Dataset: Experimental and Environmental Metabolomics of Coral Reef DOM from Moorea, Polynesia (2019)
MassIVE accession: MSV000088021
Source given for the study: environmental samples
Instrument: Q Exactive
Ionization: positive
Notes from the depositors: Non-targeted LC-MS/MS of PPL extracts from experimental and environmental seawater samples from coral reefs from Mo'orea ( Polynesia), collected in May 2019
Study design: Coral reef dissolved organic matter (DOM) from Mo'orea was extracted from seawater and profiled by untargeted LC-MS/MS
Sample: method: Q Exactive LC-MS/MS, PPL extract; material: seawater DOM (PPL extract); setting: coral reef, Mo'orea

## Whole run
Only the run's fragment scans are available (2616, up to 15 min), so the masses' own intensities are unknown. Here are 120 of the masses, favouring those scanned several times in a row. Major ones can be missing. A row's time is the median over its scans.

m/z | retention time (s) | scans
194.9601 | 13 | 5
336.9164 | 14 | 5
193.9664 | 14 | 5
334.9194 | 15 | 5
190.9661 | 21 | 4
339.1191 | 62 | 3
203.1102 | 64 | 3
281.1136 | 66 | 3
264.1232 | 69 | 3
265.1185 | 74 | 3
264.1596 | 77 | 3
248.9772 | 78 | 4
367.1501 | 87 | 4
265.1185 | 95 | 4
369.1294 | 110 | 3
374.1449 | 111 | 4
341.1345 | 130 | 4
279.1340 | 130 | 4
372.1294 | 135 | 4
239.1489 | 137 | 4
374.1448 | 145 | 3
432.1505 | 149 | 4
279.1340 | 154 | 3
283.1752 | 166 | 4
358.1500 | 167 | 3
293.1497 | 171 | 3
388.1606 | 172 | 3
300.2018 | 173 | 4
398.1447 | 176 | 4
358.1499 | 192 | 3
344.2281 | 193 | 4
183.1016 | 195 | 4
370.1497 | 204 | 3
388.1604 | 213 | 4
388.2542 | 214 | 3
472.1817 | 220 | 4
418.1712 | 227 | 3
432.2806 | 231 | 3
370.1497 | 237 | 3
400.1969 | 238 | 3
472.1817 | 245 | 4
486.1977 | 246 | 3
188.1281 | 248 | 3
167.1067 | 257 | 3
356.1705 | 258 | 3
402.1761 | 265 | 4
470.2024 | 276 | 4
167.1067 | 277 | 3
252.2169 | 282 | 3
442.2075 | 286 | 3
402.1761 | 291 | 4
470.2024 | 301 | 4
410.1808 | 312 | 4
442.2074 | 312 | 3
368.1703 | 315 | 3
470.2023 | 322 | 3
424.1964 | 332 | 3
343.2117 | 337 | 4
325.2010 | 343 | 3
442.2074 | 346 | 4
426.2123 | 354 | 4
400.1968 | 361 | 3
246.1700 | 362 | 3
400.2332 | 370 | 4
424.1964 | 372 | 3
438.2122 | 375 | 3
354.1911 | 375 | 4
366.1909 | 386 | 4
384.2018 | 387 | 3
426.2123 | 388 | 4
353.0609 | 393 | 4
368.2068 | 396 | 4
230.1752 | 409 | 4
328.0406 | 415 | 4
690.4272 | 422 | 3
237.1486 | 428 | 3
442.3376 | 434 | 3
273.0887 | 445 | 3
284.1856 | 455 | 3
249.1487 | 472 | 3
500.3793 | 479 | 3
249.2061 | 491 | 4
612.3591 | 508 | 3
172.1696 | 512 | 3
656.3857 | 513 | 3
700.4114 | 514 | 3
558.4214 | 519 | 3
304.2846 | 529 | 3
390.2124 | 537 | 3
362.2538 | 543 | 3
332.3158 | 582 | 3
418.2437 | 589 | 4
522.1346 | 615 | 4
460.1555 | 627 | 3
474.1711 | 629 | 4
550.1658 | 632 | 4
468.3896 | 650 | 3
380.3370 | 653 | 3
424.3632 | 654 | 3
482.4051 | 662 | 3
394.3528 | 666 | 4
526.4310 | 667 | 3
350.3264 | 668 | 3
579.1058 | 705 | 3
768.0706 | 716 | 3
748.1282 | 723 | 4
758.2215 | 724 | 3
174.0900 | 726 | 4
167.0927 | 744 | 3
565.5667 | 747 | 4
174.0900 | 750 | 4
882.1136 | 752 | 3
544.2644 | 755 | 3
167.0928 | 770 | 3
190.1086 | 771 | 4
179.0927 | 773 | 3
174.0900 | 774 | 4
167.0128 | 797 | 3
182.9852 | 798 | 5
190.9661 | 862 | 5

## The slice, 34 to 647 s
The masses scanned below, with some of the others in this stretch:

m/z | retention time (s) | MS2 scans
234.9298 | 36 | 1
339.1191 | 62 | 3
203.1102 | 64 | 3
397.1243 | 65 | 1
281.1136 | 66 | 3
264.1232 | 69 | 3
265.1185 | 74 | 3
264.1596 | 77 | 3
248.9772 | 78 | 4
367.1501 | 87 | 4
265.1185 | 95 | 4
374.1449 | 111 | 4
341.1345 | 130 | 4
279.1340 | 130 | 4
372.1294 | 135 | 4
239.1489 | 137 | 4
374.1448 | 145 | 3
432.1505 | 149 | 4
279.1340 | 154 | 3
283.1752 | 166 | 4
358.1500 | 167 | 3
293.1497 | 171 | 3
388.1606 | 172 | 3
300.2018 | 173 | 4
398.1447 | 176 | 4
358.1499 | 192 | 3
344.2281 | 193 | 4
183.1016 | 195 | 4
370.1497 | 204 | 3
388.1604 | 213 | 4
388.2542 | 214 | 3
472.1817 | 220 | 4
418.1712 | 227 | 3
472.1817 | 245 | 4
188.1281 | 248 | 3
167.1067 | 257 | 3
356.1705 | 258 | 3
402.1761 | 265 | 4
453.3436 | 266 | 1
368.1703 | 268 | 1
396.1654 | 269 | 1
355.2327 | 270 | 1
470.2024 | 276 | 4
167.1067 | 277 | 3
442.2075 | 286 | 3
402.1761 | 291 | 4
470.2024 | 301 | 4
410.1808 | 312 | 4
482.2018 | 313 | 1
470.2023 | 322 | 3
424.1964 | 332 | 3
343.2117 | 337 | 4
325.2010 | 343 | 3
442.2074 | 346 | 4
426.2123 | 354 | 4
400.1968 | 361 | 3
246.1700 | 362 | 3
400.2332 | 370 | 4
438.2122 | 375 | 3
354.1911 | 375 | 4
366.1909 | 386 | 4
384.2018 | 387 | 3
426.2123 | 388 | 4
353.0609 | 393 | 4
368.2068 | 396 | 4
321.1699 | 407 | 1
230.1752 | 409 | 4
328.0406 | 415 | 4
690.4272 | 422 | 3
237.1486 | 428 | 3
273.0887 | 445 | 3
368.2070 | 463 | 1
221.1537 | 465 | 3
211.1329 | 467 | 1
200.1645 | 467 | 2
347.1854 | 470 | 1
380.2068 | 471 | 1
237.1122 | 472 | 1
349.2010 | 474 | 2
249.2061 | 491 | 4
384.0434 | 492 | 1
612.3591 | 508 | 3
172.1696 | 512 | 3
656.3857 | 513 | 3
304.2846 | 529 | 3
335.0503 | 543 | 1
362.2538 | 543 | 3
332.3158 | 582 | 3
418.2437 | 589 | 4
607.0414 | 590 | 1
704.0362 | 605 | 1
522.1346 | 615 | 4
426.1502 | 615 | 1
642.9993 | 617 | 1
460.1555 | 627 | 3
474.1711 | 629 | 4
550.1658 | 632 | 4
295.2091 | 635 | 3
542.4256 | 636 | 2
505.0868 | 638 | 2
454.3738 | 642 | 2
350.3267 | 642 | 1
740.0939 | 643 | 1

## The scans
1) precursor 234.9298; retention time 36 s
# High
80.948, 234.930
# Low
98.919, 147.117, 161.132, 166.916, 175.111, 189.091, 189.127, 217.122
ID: Unassigned.

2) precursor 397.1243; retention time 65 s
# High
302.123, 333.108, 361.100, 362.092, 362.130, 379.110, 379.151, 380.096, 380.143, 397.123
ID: Precursor loses CH2O2 + H2O to 333.108.

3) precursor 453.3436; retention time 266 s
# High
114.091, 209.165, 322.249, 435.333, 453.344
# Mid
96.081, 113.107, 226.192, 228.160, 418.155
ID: Composition C24H45N4O4+; not identified further. Class: Lactams.
Assigned peaks: 453.344 C24H45N4O4+ precursor | 435.333 C24H43N4O3+ (loss of H2O) | 322.249 C18H32N3O2+ | 228.160 C12H22NO3+ | 226.192 C12H24N3O+ | 209.165 C12H21N2O+ | 114.091 C6H12NO+ | 113.107 C6H13N2+ | 96.081 C6H10N+

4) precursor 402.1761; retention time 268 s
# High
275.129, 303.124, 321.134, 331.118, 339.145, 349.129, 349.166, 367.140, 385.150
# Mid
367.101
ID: C18H28NO9+; most likely C18H24O9 as [M+NH4]+. No structure assigned.
Assigned peaks: 385.150 C18H25O9+ (loss of NH3) | 367.140 C18H23O8+ (loss of H2O + NH3) | 349.129 C18H21O7+ (loss of 2 H2O + NH3) | 339.145 C17H23O7+ (loss of CH5NO2) | 331.118 C18H19O6+ | 321.134 C17H21O6+ | 303.124 C17H19O5+ | 275.129 C16H19O4+

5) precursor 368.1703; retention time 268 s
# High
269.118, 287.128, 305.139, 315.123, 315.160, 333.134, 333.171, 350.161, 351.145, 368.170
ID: Composition C18H26NO7+; not identified further.
Assigned peaks: 368.170 C18H26NO7+ precursor | 351.145 C18H23O7+ (loss of NH3) | 333.134 C18H21O6+ (loss of H2O + NH3) | 315.123 C18H19O5+ (loss of 2 H2O + NH3) | 305.139 C17H21O5+ (loss of CH5NO2) | 287.128 C17H19O4+ | 269.118 C17H17O3+

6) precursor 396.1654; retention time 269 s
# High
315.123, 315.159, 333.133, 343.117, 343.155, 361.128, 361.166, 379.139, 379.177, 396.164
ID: Composition C19H26NO8+; not identified further.
Assigned peaks: 396.164 C19H26NO8+ precursor | 379.139 C19H23O8+ (loss of NH3) | 361.128 C19H21O7+ (loss of H2O + NH3) | 343.117 C19H19O6+ (loss of 2 H2O + NH3) | 333.133 C18H21O6+ (loss of CH5NO2) | 315.123 C18H19O5+

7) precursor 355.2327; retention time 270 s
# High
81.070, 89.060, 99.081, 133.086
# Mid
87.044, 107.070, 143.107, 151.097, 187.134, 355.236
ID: C16H35O8+; most likely C16H34O8 as [M+H]+. No structure assigned.
Assigned peaks: 355.236 C16H35O8+ precursor | 187.134 C10H19O3+ | 151.097 C6H15O4+ | 143.107 C8H15O2+ | 133.086 C6H13O3+ | 107.070 C4H11O3+ | 99.081 C6H11O+ | 89.060 C4H9O2+ | 87.044 C4H7O2+ | 81.070 C6H9+

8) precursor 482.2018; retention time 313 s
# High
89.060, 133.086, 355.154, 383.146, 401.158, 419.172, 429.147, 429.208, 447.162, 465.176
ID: Composition C23H32NO10+; not identified further.
Assigned peaks: 465.176 C23H29O10+ (loss of NH3) | 355.154 C21H23O5+ | 133.086 C6H13O3+ | 89.060 C4H9O2+

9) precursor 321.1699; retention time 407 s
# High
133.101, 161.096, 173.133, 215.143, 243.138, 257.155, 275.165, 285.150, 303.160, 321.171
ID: C18H25O5+; most likely C18H24O5 as [M+H]+. No structure assigned.
Assigned peaks: 321.171 C18H25O5+ precursor | 285.150 C18H21O3+ (loss of 2 H2O) | 243.138 C16H19O2+ (loss of C2H6O3) | 215.143 C15H19O+ | 173.133 C13H17+ | 161.096 C11H13O+ | 133.101 C10H13+

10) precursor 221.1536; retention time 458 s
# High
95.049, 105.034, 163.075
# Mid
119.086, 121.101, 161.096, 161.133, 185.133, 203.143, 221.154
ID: Composition C14H21O2+; not identified further.
Assigned peaks: 221.154 C14H21O2+ precursor | 203.143 C14H19O+ (loss of H2O) | 185.133 C14H17+ (loss of 2 H2O) | 163.075 C10H11O2+ (loss of C4H10) | 161.133 C12H17+ (loss of C2H4O2) | 161.096 C11H13O+ (loss of C3H8O) | 121.101 C9H13+ | 119.086 C9H11+ | 105.034 C7H5O+ | 95.049 C6H7O+

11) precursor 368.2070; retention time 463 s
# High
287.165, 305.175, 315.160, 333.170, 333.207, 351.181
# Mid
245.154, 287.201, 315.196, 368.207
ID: C19H30NO6+; most likely C19H26O6 as [M+NH4]+. No structure assigned.
Assigned peaks: 368.207 C19H30NO6+ precursor | 351.181 C19H27O6+ (loss of NH3) | 333.170 C19H25O5+ (loss of H2O + NH3) | 315.160 C19H23O4+ (loss of 2 H2O + NH3) | 305.175 C18H25O4+ (loss of CH5NO2) | 287.165 C18H23O3+ | 245.154 C16H21O2+

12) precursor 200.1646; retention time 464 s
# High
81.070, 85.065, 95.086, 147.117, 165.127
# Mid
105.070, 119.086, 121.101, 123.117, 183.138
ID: Composition C11H22NO2+; not identified further.
Assigned peaks: 183.138 C11H19O2+ (loss of NH3) | 165.127 C11H17O+ (loss of H2O + NH3) | 147.117 C11H15+ (loss of 2 H2O + NH3) | 123.117 C9H15+ (loss of C2H7NO2) | 121.101 C9H13+ | 119.086 C9H11+ | 105.070 C8H9+ | 95.086 C7H11+ | 85.065 C5H9O+ | 81.070 C6H9+

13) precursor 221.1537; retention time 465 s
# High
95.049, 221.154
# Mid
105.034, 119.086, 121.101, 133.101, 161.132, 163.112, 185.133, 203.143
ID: Composition C14H21O2+; not identified further.
Assigned peaks: 221.154 C14H21O2+ precursor | 203.143 C14H19O+ (loss of H2O) | 185.133 C14H17+ (loss of 2 H2O) | 163.112 C11H15O+ (loss of C3H6O) | 161.132 C12H17+ (loss of C2H4O2) | 133.101 C10H13+ (loss of C4H8O2) | 121.101 C9H13+ | 119.086 C9H11+ | 105.034 C7H5O+ | 95.049 C6H7O+

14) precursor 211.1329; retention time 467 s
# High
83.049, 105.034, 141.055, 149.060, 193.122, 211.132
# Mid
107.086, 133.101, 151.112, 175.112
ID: Composition C12H19O3+; not identified further.
Assigned peaks: 211.132 C12H19O3+ precursor | 193.122 C12H17O2+ (loss of H2O) | 175.112 C12H15O+ (loss of 2 H2O) | 151.112 C10H15O+ (loss of C2H4O2) | 149.060 C9H9O2+ | 141.055 C7H9O3+ (loss of C5H10) | 133.101 C10H13+ (loss of C2H6O3) | 107.086 C8H11+ | 105.034 C7H5O+ | 83.049 C5H7O+

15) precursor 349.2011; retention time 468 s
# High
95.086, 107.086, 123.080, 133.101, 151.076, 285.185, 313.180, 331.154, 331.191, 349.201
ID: C20H29O5+; most likely C20H28O5 as [M+H]+. No structure assigned.
Assigned peaks: 349.201 C20H29O5+ precursor | 331.191 C20H27O4+ (loss of H2O) | 313.180 C20H25O3+ (loss of 2 H2O) | 285.185 C19H25O2+ (loss of CH2O2 + H2O) | 151.076 C9H11O2+ | 133.101 C10H13+ | 123.080 C8H11O+ | 107.086 C8H11+ | 95.086 C7H11+

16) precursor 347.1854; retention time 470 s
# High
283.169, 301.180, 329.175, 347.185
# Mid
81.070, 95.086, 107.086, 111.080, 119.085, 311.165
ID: Composition C20H27O5+; not identified further.
Assigned peaks: 347.185 C20H27O5+ precursor | 329.175 C20H25O4+ (loss of H2O) | 301.180 C19H25O3+ (loss of CH2O2) | 283.169 C19H23O2+ (loss of CH2O2 + H2O) | 119.085 C9H11+ | 111.080 C7H11O+ | 107.086 C8H11+ | 95.086 C7H11+ | 81.070 C6H9+

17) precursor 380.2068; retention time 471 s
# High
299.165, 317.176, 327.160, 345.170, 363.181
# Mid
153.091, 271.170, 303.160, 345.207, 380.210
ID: C20H30NO6+; most likely C20H26O6 as [M+NH4]+. No structure assigned.
Assigned peaks: 380.210 C20H30NO6+ precursor | 363.181 C20H27O6+ (loss of NH3) | 345.170 C20H25O5+ (loss of H2O + NH3) | 327.160 C20H23O4+ (loss of 2 H2O + NH3) | 317.176 C19H25O4+ (loss of CH5NO2) | 299.165 C19H23O3+ | 271.170 C18H23O2+ | 153.091 C9H13O2+

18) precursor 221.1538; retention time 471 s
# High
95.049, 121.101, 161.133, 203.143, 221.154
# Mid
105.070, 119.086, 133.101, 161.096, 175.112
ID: Composition C14H21O2+; not identified further.
Assigned peaks: 221.154 C14H21O2+ precursor | 203.143 C14H19O+ (loss of H2O) | 175.112 C12H15O+ (loss of C2H6O) | 161.133 C12H17+ (loss of C2H4O2) | 161.096 C11H13O+ (loss of C3H8O) | 133.101 C10H13+ (loss of C4H8O2) | 121.101 C9H13+ | 119.086 C9H11+ | 105.070 C8H9+ | 95.049 C6H7O+

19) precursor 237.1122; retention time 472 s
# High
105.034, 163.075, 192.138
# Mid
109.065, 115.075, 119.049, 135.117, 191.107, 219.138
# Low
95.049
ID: C13H17O4+; most likely C13H16O4 as [M+H]+. No structure assigned. Class: Benzene and substituted derivatives.
Assigned peaks: 191.107 C12H15O2+ (loss of CH2O2) | 163.075 C10H11O2+ (loss of C3H6O2) | 135.117 C10H15+ | 119.049 C8H7O+ | 115.075 C6H11O2+ | 109.065 C7H9O+ | 105.034 C7H5O+ | 95.049 C6H7O+

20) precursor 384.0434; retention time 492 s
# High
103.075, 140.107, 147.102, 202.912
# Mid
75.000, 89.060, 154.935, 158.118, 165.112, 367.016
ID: Precursor loses NH3 to 367.016. Fragments with one fitting formula: 165.112 C7H17O4+, 158.118 C8H16NO2+, 147.102 C7H15O3+, 140.107 C8H14NO+, 103.075 C5H11O2+, 89.060 C4H9O2+.

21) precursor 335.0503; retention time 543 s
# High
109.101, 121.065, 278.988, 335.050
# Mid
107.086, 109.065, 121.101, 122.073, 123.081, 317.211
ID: Precursor loses C4H8 to 278.988. Tentative formulas, best first: C14H16BrN4O+ 0.70; C17H16ClO3S+ 0.11. The first would be C14H15BrN4O as [M+H]+. If C14H16BrN4O+: peaks explained: 278.988 C10H8BrN4O+, 123.081 C8H11O+, 121.101 C9H13+, 121.065 C8H9O+, 109.101 C8H13+, 109.065 C7H9O+, 107.086 C8H11+.

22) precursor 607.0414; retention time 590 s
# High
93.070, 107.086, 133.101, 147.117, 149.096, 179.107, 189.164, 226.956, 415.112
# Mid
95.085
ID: Fragments with one fitting formula: 149.096 C10H13O+, 147.117 C11H15+, 133.101 C10H13+, 107.086 C8H11+, 95.085 C7H11+, 93.070 C7H9+.

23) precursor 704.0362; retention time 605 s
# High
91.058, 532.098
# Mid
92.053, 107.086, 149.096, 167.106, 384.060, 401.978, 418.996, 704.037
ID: Fragments with one fitting formula: 149.096 C10H13O+, 107.086 C8H11+.

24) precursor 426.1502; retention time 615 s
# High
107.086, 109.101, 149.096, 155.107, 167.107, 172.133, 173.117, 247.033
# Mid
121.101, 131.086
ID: Fragments with one fitting formula: 173.117 C9H17O3+, 172.133 C9H18NO2+, 167.107 C10H15O2+, 155.107 C9H15O2+, 149.096 C10H13O+, 131.086 C10H11+, 121.101 C9H13+, 109.101 C8H13+, 107.086 C8H11+. Tentative formulas, best first: C18H24N3O9+ 0.24; C27H21FNO3+ 0.16.

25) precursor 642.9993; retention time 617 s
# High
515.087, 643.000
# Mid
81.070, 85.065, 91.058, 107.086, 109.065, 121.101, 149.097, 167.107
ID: Fragments with one fitting formula: 167.107 C10H15O2+, 149.097 C10H13O+, 121.101 C9H13+, 109.065 C7H9O+, 107.086 C8H11+, 85.065 C5H9O+, 81.070 C6H9+.

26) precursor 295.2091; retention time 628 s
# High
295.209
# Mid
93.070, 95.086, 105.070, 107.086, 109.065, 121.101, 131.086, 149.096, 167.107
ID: Fragments with one fitting formula: 149.096 C10H13O+, 121.101 C9H13+, 109.065 C7H9O+, 107.086 C8H11+, 105.070 C8H9+, 95.086 C7H11+, 93.070 C7H9+. Tentative formulas, best first: C18H31OS+ 0.39.

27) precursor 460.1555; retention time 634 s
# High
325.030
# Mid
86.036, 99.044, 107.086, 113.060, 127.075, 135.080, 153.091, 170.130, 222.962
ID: Fragments with one fitting formula: 153.091 C9H13O2+, 135.080 C9H11O+, 127.075 C7H11O2+, 113.060 C6H9O2+, 107.086 C8H11+, 99.044 C5H7O2+.

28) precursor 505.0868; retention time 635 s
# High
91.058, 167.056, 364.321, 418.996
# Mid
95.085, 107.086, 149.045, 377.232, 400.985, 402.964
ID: Fragments with one fitting formula: 107.086 C8H11+, 95.085 C7H11+.

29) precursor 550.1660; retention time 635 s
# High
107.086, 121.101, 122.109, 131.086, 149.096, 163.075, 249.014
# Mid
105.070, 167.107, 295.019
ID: Fragments with one fitting formula: 167.107 C10H15O2+, 149.096 C10H13O+, 131.086 C10H11+, 121.101 C9H13+, 107.086 C8H11+, 105.070 C8H9+.

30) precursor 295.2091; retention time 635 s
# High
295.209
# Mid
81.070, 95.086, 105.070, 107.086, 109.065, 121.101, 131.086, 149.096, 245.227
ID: Fragments with one fitting formula: 149.096 C10H13O+, 121.101 C9H13+, 109.065 C7H9O+, 107.086 C8H11+, 105.070 C8H9+, 95.086 C7H11+, 81.070 C6H9+. Tentative formulas, best first: C18H31OS+ 0.37.

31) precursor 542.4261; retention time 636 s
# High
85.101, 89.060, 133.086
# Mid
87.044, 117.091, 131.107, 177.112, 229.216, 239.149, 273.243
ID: Tentatively CCCCCCCCCCCOCCOCCOCCOCCOCCOCCOCCOCCO or a related isomer (C27H56O9, [M+NH4]+). Class: Organooxygen compounds.
Assigned peaks: 273.243 C16H33O3+ | 239.149 C10H23O6+ | 229.216 C14H29O2+ | 177.112 C8H17O4+ | 133.086 C6H13O3+ | 131.107 C7H15O2+ | 117.091 C6H13O2+ | 89.060 C4H9O2+ | 87.044 C4H7O2+ | 85.101 C6H13+

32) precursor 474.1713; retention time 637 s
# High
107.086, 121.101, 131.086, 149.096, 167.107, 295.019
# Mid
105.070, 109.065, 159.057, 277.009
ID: Fragments with one fitting formula: 167.107 C10H15O2+, 149.096 C10H13O+, 131.086 C10H11+, 121.101 C9H13+, 109.065 C7H9O+, 107.086 C8H11+, 105.070 C8H9+.

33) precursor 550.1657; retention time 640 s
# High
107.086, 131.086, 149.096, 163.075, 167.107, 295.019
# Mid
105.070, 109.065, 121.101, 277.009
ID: Fragments with one fitting formula: 167.107 C10H15O2+, 149.096 C10H13O+, 131.086 C10H11+, 121.101 C9H13+, 109.065 C7H9O+, 107.086 C8H11+, 105.070 C8H9+.

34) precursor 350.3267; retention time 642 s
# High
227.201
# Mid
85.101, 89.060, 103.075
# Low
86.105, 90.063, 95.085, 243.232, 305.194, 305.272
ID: Composition C19H44NO4+; not identified further. This scan alone may not settle the call. Much of the strong signal is not assigned to this ion.

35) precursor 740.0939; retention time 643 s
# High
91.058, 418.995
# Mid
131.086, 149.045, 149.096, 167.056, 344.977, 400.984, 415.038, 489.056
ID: Fragments with one fitting formula: 149.096 C10H13O+, 149.045 C6H5N4O+, 131.086 C10H11+.

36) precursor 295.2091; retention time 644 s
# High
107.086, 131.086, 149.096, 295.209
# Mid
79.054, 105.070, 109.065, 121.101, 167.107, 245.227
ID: Fragments with one fitting formula: 149.096 C10H13O+, 121.101 C9H13+, 109.065 C7H9O+, 107.086 C8H11+, 105.070 C8H9+, 79.054 C6H7+. Tentative formulas, best first: C18H31OS+ 0.30.

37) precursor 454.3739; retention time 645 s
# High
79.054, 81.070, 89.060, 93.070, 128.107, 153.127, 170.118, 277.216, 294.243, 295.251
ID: Composition C23H52NO7+; not identified further. This scan alone may not settle the call.
Assigned peaks: 170.118 C9H16NO2+ | 153.127 C10H17O+ | 93.070 C7H9+ | 89.060 C4H9O2+ | 81.070 C6H9+ | 79.054 C6H7+

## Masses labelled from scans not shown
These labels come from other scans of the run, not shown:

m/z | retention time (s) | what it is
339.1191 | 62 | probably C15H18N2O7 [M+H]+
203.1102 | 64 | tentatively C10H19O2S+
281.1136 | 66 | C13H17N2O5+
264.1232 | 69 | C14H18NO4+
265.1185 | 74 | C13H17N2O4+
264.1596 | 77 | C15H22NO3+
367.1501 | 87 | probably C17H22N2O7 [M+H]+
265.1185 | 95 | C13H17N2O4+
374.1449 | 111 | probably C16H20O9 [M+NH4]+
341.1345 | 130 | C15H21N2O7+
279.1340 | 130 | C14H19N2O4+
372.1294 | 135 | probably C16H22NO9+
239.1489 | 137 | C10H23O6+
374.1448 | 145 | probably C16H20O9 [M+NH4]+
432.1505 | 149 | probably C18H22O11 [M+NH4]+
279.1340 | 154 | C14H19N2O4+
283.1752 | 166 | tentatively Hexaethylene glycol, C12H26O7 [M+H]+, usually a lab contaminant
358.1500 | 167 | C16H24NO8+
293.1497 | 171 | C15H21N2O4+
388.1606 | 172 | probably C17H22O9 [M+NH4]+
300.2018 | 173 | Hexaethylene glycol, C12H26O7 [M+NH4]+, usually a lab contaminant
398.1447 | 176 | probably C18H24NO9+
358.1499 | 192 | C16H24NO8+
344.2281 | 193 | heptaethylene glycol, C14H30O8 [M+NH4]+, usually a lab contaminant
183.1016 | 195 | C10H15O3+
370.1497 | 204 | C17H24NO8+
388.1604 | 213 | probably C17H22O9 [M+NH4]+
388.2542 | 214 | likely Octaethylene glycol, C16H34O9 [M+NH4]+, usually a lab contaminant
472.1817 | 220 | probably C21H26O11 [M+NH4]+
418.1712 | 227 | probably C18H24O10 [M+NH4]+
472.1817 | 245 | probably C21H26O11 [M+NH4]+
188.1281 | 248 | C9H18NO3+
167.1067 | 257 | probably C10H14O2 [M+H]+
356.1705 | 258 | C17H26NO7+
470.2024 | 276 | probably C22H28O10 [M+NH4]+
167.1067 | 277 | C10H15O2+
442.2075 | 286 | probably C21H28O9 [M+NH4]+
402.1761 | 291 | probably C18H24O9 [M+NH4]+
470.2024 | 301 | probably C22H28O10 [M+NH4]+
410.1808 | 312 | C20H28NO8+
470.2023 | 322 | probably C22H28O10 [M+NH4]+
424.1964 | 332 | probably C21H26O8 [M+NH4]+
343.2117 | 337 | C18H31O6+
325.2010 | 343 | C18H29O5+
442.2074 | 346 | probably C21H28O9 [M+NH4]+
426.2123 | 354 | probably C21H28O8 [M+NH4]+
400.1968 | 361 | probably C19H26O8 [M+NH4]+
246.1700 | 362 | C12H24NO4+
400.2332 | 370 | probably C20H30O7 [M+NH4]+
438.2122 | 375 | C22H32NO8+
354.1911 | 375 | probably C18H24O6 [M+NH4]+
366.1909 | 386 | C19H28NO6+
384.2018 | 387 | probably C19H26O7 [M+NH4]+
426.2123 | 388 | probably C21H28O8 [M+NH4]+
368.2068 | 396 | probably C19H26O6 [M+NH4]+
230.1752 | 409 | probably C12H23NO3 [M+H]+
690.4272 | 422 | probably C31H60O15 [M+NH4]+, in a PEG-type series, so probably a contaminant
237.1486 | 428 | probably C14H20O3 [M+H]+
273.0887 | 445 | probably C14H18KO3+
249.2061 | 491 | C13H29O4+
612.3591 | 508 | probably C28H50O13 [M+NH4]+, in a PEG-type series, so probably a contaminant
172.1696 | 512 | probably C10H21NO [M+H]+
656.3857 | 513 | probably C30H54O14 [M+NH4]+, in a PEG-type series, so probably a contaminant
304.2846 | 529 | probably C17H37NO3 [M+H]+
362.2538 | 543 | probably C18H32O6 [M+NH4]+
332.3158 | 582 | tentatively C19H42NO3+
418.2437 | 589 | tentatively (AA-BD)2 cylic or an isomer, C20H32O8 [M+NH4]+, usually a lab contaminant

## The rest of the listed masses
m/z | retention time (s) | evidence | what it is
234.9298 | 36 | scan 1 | not assigned
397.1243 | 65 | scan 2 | not assigned
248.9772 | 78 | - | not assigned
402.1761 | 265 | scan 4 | probably C18H24O9 [M+NH4]+
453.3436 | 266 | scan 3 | C24H45N4O4+
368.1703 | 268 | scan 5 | C18H26NO7+
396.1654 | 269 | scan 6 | C19H26NO8+
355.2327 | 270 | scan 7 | probably C16H34O8 [M+H]+, in a PEG-type series, so probably a contaminant
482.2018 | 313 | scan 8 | C23H32NO10+
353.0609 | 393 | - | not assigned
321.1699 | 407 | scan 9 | probably C18H24O5 [M+H]+
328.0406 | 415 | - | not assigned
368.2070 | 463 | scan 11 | probably C19H26O6 [M+NH4]+
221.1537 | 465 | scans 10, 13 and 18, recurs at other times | C14H21O2+ (perhaps background, or a peak's tail)
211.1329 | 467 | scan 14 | C12H19O3+
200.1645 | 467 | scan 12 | C11H22NO2+
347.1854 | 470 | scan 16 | C20H27O5+
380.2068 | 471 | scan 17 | probably C20H26O6 [M+NH4]+
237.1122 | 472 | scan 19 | probably C13H16O4 [M+H]+
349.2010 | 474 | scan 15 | probably C20H28O5 [M+H]+
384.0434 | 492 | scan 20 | not assigned
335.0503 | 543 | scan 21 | not assigned
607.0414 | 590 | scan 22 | not assigned
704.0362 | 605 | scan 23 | not assigned
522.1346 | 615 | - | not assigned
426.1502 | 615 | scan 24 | not assigned
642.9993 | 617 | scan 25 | not assigned
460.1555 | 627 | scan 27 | not assigned
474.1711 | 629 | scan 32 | not assigned
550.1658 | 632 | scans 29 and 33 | not assigned
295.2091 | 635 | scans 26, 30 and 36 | not assigned
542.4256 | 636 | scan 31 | tentatively CCCCCCCCCCCOCCOCCOCCOCCOCCOCCOCCOCCO or an isomer, C27H56O9 [M+NH4]+, usually a lab contaminant
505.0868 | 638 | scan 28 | not assigned
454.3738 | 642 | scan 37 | probably C23H52NO7+, in a PEG-type series, so probably a contaminant
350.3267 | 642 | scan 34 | probably C19H44NO4+ (the spectrum may be mixed), in a PEG-type series, so probably a contaminant
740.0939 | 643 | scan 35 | not assigned